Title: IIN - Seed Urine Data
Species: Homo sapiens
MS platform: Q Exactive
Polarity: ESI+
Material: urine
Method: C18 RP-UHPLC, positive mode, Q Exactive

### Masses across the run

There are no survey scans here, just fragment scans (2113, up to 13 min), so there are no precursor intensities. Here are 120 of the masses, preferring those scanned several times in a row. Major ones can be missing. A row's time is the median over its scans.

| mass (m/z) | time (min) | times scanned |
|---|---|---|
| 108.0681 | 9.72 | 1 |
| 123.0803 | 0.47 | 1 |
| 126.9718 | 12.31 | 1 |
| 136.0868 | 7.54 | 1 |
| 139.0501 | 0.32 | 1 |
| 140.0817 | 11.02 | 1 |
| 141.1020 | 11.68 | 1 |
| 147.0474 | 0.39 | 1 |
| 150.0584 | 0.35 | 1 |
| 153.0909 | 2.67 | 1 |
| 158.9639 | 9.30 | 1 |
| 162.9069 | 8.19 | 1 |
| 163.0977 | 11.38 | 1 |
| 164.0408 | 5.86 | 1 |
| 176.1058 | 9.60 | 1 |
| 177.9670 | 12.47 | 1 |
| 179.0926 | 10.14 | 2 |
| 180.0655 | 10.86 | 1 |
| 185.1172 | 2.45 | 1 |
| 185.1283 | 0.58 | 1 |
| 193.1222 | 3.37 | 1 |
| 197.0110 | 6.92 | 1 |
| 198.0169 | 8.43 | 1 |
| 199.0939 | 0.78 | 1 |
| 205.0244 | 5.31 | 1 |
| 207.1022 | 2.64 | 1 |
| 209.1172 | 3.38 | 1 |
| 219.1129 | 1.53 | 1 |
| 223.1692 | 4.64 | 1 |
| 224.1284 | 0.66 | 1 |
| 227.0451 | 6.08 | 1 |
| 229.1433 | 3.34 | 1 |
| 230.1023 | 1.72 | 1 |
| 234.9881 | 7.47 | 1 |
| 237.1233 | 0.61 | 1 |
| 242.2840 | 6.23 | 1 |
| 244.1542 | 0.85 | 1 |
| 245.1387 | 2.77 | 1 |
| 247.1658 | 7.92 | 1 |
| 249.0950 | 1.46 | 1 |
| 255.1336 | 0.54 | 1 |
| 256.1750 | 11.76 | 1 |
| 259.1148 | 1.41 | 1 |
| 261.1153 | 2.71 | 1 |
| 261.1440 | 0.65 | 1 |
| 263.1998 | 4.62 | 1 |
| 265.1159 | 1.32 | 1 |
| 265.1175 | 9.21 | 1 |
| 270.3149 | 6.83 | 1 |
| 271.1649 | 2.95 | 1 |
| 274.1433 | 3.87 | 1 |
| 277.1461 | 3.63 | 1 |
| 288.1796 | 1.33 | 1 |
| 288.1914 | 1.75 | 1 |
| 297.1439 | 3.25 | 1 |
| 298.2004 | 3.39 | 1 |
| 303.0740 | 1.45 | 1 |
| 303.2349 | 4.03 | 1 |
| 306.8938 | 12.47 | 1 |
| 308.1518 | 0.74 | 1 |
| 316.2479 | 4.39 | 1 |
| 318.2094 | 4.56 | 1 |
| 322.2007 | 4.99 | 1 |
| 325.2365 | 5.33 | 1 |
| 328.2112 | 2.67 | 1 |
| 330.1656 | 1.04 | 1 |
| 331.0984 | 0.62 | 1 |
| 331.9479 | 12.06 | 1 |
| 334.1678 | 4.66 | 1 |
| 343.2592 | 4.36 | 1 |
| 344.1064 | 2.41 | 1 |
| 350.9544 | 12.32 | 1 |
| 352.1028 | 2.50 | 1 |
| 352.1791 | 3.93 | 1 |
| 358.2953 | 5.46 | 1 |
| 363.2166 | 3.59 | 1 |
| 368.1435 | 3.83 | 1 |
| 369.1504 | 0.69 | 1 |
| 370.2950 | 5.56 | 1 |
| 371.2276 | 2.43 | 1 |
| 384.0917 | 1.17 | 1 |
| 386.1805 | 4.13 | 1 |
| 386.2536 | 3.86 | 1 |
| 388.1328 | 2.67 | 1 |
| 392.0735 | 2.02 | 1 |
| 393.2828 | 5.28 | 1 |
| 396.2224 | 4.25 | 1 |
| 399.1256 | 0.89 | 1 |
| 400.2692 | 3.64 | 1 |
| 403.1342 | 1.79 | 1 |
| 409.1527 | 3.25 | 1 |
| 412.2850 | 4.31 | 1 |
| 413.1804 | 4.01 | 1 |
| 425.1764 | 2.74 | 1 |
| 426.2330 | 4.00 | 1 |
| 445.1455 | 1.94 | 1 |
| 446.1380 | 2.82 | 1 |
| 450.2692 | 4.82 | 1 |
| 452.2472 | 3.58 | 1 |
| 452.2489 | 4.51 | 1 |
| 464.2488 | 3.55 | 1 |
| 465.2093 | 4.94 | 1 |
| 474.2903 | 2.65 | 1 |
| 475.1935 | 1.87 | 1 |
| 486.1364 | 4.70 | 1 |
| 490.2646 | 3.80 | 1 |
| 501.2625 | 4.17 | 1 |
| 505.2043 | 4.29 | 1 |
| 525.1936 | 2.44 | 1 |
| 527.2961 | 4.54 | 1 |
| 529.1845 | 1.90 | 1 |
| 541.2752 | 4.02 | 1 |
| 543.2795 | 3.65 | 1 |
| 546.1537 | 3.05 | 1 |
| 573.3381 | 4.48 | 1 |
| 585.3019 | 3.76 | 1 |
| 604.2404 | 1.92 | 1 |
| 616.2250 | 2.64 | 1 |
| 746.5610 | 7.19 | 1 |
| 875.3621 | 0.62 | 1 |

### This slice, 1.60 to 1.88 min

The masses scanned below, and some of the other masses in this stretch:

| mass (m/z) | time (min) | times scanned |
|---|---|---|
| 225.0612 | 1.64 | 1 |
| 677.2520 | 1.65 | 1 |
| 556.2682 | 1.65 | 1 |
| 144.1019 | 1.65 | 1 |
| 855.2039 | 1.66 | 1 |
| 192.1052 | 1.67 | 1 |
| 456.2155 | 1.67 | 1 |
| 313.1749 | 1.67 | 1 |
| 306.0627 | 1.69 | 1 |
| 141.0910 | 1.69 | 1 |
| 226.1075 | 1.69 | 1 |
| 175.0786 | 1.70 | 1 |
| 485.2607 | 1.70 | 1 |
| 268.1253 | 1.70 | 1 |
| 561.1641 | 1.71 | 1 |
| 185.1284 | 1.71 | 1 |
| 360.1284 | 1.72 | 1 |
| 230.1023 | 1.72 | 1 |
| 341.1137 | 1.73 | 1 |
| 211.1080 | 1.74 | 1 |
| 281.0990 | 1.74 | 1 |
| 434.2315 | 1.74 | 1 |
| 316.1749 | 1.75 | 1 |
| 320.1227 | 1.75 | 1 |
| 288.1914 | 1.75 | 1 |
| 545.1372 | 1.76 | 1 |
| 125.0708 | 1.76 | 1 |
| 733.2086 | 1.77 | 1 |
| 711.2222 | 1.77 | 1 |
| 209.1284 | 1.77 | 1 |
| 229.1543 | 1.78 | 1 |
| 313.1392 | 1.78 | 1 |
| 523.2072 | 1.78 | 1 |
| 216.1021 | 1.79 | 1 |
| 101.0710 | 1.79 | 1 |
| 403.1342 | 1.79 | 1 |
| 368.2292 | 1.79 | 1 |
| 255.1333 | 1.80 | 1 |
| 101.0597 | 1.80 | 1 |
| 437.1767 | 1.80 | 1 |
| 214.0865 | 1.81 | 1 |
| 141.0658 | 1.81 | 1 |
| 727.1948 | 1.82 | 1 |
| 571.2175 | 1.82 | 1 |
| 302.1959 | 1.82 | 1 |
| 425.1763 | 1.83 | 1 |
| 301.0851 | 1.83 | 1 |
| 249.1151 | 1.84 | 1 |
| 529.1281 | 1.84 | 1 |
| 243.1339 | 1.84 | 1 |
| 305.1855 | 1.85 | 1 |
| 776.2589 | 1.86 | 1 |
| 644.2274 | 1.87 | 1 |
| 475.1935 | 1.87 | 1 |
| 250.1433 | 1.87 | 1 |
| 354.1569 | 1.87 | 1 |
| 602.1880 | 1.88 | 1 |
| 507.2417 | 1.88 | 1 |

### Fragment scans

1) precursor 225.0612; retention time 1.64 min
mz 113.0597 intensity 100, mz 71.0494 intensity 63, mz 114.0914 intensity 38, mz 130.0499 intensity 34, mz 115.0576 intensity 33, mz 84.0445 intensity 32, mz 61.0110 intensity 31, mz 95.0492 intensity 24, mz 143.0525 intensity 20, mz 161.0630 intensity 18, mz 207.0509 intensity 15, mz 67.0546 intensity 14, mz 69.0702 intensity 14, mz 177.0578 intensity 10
Precursor loses H2O to 207.0509. Assigned product ions: 115.0576 C6H11S+, 113.0597 C6H9O2+, 71.0494 C4H7O+, 61.0110 C2H5S+. Likely formula C8H16O3S2 ([M+H]+, ion C8H17O3S2+).

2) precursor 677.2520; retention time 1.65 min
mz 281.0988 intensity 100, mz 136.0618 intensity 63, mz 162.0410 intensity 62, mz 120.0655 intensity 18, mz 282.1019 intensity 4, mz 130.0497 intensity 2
Low-mass fragments fit 162.0410 C6H4N5O+, 136.0618 C5H6N5+, 120.0655 C4H10NO3+. No formula scored well. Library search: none.

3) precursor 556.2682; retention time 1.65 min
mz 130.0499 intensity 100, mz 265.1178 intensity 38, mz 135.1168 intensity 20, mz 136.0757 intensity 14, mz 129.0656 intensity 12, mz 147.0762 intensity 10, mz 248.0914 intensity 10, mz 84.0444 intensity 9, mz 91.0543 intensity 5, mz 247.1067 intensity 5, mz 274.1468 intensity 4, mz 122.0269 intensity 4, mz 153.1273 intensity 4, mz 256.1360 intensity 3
Low-mass fragments fit 147.0762 C5H11N2O3+, 136.0757 C8H10NO+, 135.1168 C10H15+, 130.0499 C5H8NO3+, 129.0656 C5H9N2O2+. Formula candidates: C26H42N3O8S+ 0.26. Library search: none.

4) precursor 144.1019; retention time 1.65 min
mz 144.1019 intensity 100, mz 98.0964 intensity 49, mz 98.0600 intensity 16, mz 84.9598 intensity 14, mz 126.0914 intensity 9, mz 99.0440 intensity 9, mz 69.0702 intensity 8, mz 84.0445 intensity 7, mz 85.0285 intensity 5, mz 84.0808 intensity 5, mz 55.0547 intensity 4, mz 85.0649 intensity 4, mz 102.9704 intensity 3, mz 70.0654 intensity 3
Peaks explained: 126.0914 C7H12NO+, 98.0964 C6H12N+, 98.0600 C5H8NO+. Composition C7H14NO2+; not identified further.

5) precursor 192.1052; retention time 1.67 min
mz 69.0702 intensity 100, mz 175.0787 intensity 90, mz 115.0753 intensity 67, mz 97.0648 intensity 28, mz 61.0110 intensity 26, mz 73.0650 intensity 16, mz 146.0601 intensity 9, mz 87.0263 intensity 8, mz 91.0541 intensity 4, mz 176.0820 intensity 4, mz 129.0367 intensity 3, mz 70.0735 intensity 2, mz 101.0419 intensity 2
Fragments: 175.0787 C8H15O2S+, 115.0753 C6H11O2+, 97.0648 C6H9O+, 73.0650 C4H9O+, 69.0702 C5H9+, 61.0110 C2H5S+. Composition C8H18NO2S+; not identified further.

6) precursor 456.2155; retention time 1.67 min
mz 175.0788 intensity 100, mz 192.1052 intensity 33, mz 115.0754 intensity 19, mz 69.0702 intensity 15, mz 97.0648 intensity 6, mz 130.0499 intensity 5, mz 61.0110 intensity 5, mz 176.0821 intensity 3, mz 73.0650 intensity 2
Formula candidates: C21H34N3O6S+ 0.64. Top candidate: [M+H]+ of C21H33N3O6S. Assuming C21H34N3O6S+: fragments: 192.1052 C8H18NO2S+, 175.0788 C8H15O2S+, 115.0754 C6H11O2+. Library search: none.

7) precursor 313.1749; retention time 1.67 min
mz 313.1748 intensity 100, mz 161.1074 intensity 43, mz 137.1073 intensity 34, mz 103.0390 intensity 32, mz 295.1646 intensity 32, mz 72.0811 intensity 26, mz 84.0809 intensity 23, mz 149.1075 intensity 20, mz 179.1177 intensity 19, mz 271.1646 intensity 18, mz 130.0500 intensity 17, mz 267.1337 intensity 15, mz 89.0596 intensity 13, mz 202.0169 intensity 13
Assigned product ions: 161.1074 C10H13N2+, 137.1073 C8H13N2+. Best ion formula, uncertain: C15H25N2O5+.
Ranked candidates for C15H24N2O5 [M+H]+: 0.13 CC(=O)Nc1cc(C)c(C)cc1NCC(O)C(O)C(O)CO (in silico); 0.87 something else

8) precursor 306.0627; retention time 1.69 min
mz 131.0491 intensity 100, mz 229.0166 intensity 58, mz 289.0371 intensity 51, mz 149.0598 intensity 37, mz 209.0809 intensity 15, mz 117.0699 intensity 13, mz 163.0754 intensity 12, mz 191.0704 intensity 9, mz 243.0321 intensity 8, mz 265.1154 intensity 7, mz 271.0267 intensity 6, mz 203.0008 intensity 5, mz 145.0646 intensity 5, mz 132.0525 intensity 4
Precursor loses NH3 to 289.0371. Assigned ions: 229.0166 C9H9O5S+, 131.0491 C9H7O+. Best ion formula, uncertain: C11H16NO7S+.
Ranked candidates for C11H12O7S [M+NH4]+: 0.16 O=C1CCC(Cc2ccc(O)c(OS(=O)(=O)O)c2)O1; 0.04 O=C1CCC(Cc2ccc(OS(=O)(=O)O)c(O)c2)O1; 0.80 something else

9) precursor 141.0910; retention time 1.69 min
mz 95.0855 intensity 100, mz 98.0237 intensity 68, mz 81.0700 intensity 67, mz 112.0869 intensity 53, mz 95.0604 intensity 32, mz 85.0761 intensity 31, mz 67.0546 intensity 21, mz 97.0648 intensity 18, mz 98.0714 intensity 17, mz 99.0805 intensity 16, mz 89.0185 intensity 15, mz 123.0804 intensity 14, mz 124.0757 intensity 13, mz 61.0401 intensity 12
Precursor loses H2O to 123.0804, C2H2O to 99.0805, CH2O2 to 95.0855, C2H4O2 to 81.0700. Fragment formulas: 95.0855 C7H11+, 81.0700 C6H9+, 67.0546 C5H7+. Likely formula C8H12O2 ([M+H]+, ion C8H13O2+).

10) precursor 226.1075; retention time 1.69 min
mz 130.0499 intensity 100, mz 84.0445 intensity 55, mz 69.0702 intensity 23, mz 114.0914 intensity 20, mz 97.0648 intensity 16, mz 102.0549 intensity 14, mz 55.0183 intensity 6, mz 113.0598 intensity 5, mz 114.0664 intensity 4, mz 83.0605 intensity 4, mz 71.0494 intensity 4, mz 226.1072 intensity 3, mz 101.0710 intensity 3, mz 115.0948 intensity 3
Assigned product ions: 130.0499 C5H8NO3+, 114.0914 C6H12NO+, 102.0549 C4H8NO2+, 97.0648 C6H9O+, 84.0445 C4H6NO+, 69.0702 C5H9+. Composition C11H16NO4+; not identified further. Class: Carboxylic acids and derivatives.

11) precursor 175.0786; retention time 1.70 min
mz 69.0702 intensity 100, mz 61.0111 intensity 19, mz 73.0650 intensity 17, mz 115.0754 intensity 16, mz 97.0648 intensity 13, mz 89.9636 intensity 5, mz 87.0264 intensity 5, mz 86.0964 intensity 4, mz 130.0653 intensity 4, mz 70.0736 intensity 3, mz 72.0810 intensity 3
Fragment formulas: 73.0650 C4H9O+, 69.0702 C5H9+, 61.0111 C2H5S+. Composition C8H15O2S+; not identified further.

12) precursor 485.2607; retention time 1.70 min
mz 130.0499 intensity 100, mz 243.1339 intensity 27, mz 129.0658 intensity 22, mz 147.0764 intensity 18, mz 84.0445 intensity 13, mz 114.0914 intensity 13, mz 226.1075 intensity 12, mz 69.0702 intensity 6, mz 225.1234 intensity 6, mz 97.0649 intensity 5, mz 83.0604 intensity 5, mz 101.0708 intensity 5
Fragments: 243.1339 C11H19N2O4+, 130.0499 C5H8NO3+. Best ion formula, uncertain: C22H37N4O8+.

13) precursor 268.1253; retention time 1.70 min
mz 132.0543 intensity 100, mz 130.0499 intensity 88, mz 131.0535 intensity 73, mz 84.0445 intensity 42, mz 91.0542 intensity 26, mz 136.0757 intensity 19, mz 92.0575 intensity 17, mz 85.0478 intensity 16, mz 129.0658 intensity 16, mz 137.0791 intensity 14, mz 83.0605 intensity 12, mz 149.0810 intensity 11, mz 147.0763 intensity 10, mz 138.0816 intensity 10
Low-mass fragments fit 149.0810 C6H13O4+, 130.0499 C5H8NO3+, 129.0658 C5H9N2O2+, 84.0445 C4H6NO+, 83.0605 C4H7N2+. No formula scored well. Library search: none.

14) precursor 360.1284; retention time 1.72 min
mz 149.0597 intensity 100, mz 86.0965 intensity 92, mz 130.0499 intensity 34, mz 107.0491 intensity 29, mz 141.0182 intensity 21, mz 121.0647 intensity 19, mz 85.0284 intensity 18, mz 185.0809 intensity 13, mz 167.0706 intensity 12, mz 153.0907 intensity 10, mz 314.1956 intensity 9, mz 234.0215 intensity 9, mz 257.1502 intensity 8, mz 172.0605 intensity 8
Composition C15H22NO9+; not identified further. Class: Organooxygen compounds.

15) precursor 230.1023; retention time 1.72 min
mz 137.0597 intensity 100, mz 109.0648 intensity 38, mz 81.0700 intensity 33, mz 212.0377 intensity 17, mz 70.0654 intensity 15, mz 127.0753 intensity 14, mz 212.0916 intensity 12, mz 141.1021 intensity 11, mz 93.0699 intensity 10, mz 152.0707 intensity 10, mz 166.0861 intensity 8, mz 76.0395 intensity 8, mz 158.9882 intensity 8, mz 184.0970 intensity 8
Precursor loses H2O to 212.0916. Fragments: 137.0597 C8H9O2+, 109.0648 C7H9O+, 81.0700 C6H9+. A weak lead: FA 8:2;O2 amide of glycine, C10H15NO5, [M+H]+.

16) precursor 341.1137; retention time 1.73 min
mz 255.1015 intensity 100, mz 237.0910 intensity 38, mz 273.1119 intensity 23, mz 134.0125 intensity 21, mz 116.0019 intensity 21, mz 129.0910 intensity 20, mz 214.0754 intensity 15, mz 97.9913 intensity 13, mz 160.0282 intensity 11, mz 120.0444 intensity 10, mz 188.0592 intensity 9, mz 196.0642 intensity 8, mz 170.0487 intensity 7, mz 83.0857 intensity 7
Likely metal adduct ion.

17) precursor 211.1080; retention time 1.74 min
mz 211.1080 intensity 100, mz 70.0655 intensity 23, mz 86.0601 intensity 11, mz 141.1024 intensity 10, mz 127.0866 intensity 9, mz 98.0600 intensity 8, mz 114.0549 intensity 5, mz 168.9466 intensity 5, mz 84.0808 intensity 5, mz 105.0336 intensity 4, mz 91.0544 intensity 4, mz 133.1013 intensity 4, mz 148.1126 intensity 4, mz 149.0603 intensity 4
Assigned product ions: 86.0601 C4H8NO+, 70.0655 C4H8N+. Likely formula C10H14N2O3 ([M+H]+, ion C10H15N2O3+). Class: Carboxylic acids and derivatives.
Ranked candidates for C10H14N2O3 [M+H]+: 0.38 Cyclic-Pro-hyp, O=C1C2CC(O)CN2C(=O)C2CCCN12; 0.04 Pelopurin A, O=C1C2CCCN2C(=O)C2(O)CCCN12; 0.04 1-(6-oxopiperidin-2-yl)piperidine-2,5-dione, O=C1CCC(=O)N(C2CCCC(=O)N2)C1; 0.54 something else

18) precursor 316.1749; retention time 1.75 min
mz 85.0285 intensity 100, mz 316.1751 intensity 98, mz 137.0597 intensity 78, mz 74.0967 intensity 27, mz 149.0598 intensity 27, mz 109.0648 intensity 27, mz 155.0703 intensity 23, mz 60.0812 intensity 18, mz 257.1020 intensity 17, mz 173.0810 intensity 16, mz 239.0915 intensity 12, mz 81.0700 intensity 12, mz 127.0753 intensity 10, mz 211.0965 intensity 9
Fragment formulas: 149.0598 C9H9O2+, 137.0597 C8H9O2+, 85.0285 C4H5O2+, 74.0967 C4H12N+. acylcarnitine; CAR 8:2;O2; C15H25NO6; [M+H]+.

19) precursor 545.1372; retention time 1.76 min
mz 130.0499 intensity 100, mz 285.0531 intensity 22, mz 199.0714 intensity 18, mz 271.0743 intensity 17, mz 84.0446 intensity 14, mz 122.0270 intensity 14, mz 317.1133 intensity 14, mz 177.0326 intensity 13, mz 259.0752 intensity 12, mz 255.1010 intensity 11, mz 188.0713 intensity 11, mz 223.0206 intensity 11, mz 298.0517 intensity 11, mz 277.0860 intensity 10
Assigned ions: 285.0531 C11H13N2O5S+, 199.0714 C8H11N2O4+, 188.0713 C11H10NO2+, 130.0499 C5H8NO3+, 122.0270 C3H8NO2S+, 84.0446 C4H6NO+. Likely formula C21H28N4O9S2 ([M+H]+, ion C21H29N4O9S2+).
Ranked candidates for C21H28N4O9S2 [M+H]+: 0.20 NC(CSSCC(NC(=O)CCC(NC(=O)Cc1ccccc1)C(=O)O)C(=O)NCC(=O)O)C(=O)O (in silico); 0.80 something else

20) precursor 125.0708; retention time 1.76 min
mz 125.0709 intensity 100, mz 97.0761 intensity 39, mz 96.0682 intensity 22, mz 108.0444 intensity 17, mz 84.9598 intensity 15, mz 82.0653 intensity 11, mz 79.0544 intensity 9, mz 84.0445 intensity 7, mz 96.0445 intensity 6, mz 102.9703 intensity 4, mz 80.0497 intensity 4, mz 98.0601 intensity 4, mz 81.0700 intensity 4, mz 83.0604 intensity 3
Peaks explained: 108.0444 C6H6NO+, 97.0761 C5H9N2+. Likely formula C6H8N2O ([M+H]+, ion C6H9N2O+).

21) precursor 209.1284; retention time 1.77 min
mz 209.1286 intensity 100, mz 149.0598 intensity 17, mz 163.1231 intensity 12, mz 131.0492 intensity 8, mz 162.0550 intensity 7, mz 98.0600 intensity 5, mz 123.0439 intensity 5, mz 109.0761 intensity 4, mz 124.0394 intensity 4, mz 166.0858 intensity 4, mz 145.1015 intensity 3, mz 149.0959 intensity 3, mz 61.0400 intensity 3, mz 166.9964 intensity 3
Assigned ions: 163.1231 C10H15N2+, 149.0598 C9H9O2+. Composition C11H17N2O2+; not identified further. Class: Carboxylic acids and derivatives.

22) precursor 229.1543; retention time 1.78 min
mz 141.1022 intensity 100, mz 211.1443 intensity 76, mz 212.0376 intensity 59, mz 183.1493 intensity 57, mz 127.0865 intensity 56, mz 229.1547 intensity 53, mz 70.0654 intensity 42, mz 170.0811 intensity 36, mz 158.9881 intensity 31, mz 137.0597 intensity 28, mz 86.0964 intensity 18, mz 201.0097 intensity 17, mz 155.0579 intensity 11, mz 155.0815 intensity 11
Fragment formulas: 211.1443 C11H19N2O2+, 183.1493 C10H19N2O+, 141.1022 C7H13N2O+, 127.0865 C6H11N2O+. Likely formula C11H20N2O3 ([M+H]+, ion C11H21N2O3+). Class: Carboxylic acids and derivatives.

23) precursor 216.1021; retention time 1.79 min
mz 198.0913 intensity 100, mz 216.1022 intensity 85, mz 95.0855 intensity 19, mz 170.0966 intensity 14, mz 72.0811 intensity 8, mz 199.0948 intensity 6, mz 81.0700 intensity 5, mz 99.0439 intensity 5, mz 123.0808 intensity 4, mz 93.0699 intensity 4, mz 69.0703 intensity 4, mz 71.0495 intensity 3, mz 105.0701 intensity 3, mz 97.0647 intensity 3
Fragments: 198.0913 C13H12NO+, 170.0966 C12H12N+, 95.0855 C7H11+, 81.0700 C6H9+. Likely formula C13H13NO2 ([M+H]+, ion C13H14NO2+).

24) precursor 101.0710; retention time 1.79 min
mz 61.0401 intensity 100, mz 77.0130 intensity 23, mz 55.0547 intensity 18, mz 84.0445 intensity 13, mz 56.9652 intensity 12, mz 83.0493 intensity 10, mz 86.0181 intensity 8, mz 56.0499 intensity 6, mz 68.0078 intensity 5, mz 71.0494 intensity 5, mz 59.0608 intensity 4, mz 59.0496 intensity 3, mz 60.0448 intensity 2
Assigned ions: 84.0445 C4H6NO+, 56.0499 C3H6N+. Likely formula C4H8N2O ([M+H]+, ion C4H9N2O+).

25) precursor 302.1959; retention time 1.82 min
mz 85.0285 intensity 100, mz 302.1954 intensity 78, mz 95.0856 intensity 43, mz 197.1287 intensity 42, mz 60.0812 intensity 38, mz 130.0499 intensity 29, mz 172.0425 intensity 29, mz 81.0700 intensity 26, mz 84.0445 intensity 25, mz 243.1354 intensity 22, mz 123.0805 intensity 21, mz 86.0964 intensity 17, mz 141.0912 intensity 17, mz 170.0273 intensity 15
Peaks explained: 130.0499 C5H8NO3+, 95.0856 C7H11+, 85.0285 C4H5O2+, 84.0445 C4H6NO+, 81.0700 C6H9+, 60.0812 C3H10N+. Fragments are those of a acylcarnitine. Mass fits CAR 8:1;O, C15H27NO5, as [M+H]+.

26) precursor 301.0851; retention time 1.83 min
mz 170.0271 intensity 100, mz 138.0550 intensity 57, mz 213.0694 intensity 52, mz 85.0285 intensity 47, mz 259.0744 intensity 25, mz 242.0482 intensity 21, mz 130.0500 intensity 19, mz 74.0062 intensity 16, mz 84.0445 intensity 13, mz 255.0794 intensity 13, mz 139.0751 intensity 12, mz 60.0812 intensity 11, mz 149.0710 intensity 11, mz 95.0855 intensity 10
Peaks explained: 213.0694 C9H13N2O2S+, 170.0271 C7H8NO2S+, 138.0550 C7H8NO2+, 85.0285 C4H5O2+. Ion C12H17N2O5S+; neutral C12H16N2O5S, RDBE 6; structure open.

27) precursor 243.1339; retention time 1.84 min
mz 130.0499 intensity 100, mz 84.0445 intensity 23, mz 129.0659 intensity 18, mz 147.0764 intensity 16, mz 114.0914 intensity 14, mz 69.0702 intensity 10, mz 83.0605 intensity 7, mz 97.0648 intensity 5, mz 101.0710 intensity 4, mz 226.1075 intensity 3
Fragment formulas: 147.0764 C5H11N2O3+, 130.0499 C5H8NO3+, 129.0659 C5H9N2O2+, 84.0445 C4H6NO+. Composition C11H19N2O4+; not identified further.

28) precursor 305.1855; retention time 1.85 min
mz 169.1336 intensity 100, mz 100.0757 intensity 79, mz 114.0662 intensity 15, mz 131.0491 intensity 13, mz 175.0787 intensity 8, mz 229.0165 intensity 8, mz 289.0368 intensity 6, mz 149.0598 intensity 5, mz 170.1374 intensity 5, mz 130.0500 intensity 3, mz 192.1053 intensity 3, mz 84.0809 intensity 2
Assigned ions: 169.1336 C9H17N2O+, 131.0491 C9H7O+, 100.0757 C5H10NO+. Best ion formula, uncertain: C17H25N2O3+.

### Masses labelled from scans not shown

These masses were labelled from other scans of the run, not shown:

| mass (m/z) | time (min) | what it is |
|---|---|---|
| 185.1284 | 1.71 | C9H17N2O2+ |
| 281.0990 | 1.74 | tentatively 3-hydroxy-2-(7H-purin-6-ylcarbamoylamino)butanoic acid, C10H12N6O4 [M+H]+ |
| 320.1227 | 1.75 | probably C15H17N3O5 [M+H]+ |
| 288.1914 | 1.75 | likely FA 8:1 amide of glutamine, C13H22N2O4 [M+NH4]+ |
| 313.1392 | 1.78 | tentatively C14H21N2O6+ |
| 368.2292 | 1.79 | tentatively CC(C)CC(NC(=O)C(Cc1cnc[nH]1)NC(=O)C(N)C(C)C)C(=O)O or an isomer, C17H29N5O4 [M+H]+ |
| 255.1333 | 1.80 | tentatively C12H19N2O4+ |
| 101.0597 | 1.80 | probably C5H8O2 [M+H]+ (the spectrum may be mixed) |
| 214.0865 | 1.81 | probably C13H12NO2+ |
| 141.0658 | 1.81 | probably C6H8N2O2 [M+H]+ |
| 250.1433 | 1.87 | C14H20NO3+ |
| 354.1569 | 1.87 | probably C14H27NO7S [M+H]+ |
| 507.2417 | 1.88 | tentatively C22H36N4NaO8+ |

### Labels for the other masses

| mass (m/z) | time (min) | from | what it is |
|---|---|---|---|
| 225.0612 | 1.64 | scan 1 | probably C8H16O3S2 [M+H]+ |
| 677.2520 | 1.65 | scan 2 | no label |
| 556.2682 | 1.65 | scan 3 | no label |
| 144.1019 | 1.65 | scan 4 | C7H14NO2+ |
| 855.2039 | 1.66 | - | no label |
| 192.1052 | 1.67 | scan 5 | C8H18NO2S+ |
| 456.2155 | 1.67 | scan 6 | no label |
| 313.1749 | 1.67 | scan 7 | tentatively C15H25N2O5+ |
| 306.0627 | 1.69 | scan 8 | tentatively C11H16NO7S+ |
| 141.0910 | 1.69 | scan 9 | probably C8H12O2 [M+H]+ |
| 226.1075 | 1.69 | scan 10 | C11H16NO4+ |
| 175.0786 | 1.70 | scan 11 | C8H15O2S+ |
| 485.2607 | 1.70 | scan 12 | tentatively C22H37N4O8+ |
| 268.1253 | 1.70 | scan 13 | no label |
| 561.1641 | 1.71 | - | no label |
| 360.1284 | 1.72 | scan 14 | C15H22NO9+ |
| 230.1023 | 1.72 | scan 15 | tentatively FA 8:2;O2 amide of glycine, C10H15NO5 [M+H]+ |
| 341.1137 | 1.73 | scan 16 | probably a metal adduct ion |
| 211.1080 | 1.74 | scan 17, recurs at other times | probably C10H14N2O3 [M+H]+ (perhaps background, or a peak's tail) |
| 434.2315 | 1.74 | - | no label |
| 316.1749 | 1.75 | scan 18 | CAR 8:2;O2, C15H25NO6 [M+H]+ |
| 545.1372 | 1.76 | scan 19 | probably C21H28N4O9S2 [M+H]+ |
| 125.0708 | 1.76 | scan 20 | probably C6H8N2O [M+H]+ |
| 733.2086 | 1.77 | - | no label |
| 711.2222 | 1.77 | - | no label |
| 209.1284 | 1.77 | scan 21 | C11H17N2O2+ |
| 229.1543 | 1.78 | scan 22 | probably C11H20N2O3 [M+H]+ |
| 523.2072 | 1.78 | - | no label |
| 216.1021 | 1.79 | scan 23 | probably C13H13NO2 [M+H]+ |
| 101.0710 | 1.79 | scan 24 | probably C4H8N2O [M+H]+ |
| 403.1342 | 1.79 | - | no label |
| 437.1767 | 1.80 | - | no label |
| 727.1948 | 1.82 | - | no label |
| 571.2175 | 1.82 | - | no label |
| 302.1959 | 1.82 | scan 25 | CAR 8:1;O, C15H27NO5 [M+H]+ |
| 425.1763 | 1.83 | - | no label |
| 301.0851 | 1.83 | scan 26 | C12H17N2O5S+ |
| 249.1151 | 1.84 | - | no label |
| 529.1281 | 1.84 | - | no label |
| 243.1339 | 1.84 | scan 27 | C11H19N2O4+ |
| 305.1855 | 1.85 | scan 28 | tentatively C17H25N2O3+ |
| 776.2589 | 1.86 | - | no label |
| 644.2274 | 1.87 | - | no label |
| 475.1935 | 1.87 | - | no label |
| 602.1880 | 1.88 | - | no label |